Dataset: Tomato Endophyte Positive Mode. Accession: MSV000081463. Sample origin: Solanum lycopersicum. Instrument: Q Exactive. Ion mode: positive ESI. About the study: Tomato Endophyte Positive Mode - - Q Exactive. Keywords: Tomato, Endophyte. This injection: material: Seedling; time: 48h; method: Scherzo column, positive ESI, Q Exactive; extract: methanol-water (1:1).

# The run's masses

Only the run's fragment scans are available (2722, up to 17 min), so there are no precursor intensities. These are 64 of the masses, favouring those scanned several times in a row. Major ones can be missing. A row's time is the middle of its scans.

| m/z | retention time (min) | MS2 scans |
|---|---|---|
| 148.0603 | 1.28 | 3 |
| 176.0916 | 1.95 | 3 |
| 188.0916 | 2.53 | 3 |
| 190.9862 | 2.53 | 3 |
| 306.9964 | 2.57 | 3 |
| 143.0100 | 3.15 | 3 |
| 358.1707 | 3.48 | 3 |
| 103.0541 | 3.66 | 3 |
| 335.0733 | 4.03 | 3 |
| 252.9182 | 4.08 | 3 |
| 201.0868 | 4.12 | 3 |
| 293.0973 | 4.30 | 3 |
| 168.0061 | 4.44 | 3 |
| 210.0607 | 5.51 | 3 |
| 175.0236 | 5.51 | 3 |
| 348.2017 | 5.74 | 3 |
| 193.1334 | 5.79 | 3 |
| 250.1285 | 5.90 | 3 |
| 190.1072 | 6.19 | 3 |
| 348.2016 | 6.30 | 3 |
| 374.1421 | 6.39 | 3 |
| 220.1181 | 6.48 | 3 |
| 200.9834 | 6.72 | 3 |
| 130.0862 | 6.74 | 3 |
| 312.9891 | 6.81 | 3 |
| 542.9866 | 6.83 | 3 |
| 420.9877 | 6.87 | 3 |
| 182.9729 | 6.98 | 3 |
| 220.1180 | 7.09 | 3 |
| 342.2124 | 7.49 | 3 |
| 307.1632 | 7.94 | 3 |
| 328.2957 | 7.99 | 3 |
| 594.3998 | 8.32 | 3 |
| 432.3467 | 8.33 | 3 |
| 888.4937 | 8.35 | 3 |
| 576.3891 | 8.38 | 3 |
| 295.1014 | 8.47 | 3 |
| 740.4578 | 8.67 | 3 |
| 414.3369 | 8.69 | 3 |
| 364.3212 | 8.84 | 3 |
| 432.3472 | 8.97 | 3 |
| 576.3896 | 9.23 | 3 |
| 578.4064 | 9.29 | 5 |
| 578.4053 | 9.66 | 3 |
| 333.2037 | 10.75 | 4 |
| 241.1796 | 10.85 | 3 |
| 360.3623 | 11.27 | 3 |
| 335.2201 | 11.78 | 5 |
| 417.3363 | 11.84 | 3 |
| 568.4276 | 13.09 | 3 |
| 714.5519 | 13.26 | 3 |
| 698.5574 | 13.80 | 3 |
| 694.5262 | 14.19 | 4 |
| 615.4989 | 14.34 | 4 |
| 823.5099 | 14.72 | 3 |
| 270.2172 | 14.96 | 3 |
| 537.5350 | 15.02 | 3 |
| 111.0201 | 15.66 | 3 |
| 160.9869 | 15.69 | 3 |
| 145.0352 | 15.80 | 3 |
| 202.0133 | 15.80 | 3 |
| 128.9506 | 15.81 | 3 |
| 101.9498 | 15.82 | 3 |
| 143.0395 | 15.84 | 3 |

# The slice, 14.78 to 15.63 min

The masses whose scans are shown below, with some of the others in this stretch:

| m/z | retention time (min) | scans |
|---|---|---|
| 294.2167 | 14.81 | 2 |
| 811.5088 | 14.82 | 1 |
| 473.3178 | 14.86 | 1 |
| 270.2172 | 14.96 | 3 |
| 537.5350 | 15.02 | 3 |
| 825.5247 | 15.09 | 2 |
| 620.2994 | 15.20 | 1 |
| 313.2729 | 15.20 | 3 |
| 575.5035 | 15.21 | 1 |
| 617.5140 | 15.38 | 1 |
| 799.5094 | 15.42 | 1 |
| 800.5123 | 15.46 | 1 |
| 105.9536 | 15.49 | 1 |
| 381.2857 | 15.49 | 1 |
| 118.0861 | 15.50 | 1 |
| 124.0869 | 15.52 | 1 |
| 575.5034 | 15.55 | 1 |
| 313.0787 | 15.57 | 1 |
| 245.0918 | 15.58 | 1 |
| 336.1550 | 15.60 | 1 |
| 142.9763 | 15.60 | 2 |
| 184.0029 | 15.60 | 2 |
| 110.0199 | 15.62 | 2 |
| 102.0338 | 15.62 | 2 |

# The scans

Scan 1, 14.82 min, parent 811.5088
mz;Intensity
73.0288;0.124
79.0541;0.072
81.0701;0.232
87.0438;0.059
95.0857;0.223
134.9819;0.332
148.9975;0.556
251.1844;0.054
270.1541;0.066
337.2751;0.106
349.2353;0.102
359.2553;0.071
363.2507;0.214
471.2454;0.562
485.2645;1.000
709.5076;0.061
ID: By mass alone: 95.0857 C7H11+, 87.0438 C4H7O2+, 81.0701 C6H9+, 79.0541 C6H7+, 73.0288 C3H5O2+.

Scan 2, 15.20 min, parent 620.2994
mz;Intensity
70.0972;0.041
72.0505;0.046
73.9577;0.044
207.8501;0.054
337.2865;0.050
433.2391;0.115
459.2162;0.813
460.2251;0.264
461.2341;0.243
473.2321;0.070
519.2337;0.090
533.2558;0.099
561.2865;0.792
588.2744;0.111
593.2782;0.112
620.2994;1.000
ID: Losses from the precursor: CH4O to 588.2744. Tentative formulas, best first: C39H42NO6+, score 0.32.

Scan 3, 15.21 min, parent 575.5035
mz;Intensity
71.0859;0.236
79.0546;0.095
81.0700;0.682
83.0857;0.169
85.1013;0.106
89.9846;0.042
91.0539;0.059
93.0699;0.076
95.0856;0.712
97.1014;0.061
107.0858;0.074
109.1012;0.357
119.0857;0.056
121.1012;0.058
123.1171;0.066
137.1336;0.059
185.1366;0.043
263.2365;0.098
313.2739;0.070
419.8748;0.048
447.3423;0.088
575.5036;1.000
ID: Ion formula probably C37H67O4+.
Peaks: 575.5036: precursor | 313.2739: C19H37O3+ | 263.2365: C18H31O+ | 123.1171: C9H15+ | 121.1012: C9H13+ | 119.0857: C9H11+ | 109.1012: C8H13+ | 107.0858: C8H11+ | 97.1014: C7H13+ | 95.0856: C7H11+ | 93.0699: C7H9+ | 91.0539: C7H7+ | 85.1013: C6H13+ | 83.0857: C6H11+ | 81.0700: C6H9+ | 79.0546: C6H7+ | 71.0859: C5H11+

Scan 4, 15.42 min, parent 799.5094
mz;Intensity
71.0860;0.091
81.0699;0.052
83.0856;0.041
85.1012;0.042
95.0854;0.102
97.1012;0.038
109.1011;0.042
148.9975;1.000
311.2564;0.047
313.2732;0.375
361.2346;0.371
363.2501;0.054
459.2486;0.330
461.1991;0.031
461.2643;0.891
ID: By mass alone: 95.0854 C7H11+, 81.0699 C6H9+, 71.0860 C5H11+.

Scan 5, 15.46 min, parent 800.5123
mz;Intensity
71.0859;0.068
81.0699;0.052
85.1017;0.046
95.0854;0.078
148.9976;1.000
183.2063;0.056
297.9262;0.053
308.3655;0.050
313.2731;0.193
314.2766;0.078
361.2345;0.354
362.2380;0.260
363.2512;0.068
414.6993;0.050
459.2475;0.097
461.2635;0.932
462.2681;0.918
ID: By mass alone: 95.0854 C7H11+, 81.0699 C6H9+, 71.0859 C5H11+.

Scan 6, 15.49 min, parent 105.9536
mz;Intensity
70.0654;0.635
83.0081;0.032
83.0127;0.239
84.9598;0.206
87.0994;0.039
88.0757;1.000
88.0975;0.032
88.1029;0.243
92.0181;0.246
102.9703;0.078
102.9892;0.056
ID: Unknown.

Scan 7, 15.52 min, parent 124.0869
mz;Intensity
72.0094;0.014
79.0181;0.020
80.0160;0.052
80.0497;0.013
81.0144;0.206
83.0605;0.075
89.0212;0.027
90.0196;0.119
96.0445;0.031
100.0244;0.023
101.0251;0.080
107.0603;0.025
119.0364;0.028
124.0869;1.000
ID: Ion formula C6H10N3+; adduct and structure open.

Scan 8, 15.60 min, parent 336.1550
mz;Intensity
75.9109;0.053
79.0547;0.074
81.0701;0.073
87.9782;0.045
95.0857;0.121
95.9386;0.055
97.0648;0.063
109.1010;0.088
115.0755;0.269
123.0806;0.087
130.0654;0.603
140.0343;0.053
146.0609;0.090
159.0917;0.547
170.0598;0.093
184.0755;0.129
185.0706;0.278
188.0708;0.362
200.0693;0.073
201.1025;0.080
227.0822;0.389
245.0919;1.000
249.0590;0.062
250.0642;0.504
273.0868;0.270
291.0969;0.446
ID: Likely formula C16H18N2O5 ([M+NH4]+, ion C16H22N3O5+). (p = 0.83).
Peaks: 291.0969: C14H15N2O5+ loss of C2H7N | 273.0868: C14H13N2O4+ | 245.0919: C13H13N2O3+ loss of C3H9NO2 | 227.0822: C13H11N2O2+ | 201.1025: C12H13N2O+ loss of C4H9NO4 | 188.0708: C11H10NO2+ loss of C5H12N2O3 | 185.0706: C11H9N2O+ loss of C5H13NO4 | 184.0755: C12H10NO+ loss of C4H12N2O4 | 170.0598: C11H8NO+ loss of C5H14N2O4 | 159.0917: C10H11N2+ loss of C6H11NO5 | 146.0609: C9H8NO+ loss of C7H14N2O4 | 140.0343: C6H6NO3+ loss of C10H16N2O2 | 130.0654: C9H8N+ | 123.0806: C8H11O+ | 115.0755: C6H11O2+ | 109.1010: C8H13+ | 97.0648: C6H9O+ | 95.0857: C7H11+ | 81.0701: C6H9+ | 79.0547: C6H7+

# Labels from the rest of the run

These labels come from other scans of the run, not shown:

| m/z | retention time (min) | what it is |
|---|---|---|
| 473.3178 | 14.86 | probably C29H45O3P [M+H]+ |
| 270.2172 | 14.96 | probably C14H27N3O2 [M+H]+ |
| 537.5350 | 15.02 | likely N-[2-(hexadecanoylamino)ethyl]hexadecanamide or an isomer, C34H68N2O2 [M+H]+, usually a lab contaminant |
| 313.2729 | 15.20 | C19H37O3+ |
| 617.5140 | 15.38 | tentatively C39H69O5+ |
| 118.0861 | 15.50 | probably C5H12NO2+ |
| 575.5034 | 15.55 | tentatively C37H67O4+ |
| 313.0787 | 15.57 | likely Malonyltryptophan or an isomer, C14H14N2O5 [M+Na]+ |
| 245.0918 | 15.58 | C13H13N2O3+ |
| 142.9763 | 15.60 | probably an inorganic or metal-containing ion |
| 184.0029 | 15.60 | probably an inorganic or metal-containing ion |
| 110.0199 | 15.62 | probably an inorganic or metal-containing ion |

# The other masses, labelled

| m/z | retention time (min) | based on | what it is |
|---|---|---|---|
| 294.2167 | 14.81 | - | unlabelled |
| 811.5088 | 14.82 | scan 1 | unlabelled |
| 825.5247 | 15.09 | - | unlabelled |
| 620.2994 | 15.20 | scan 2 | unlabelled |
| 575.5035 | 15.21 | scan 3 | tentatively C37H67O4+ |
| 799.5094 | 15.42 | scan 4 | unlabelled |
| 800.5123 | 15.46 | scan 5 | unlabelled |
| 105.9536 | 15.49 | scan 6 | unlabelled |
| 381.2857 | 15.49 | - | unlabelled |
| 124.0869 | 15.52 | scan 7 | probably C6H10N3+ |
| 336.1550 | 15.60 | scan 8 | probably C16H18N2O5 [M+NH4]+ |
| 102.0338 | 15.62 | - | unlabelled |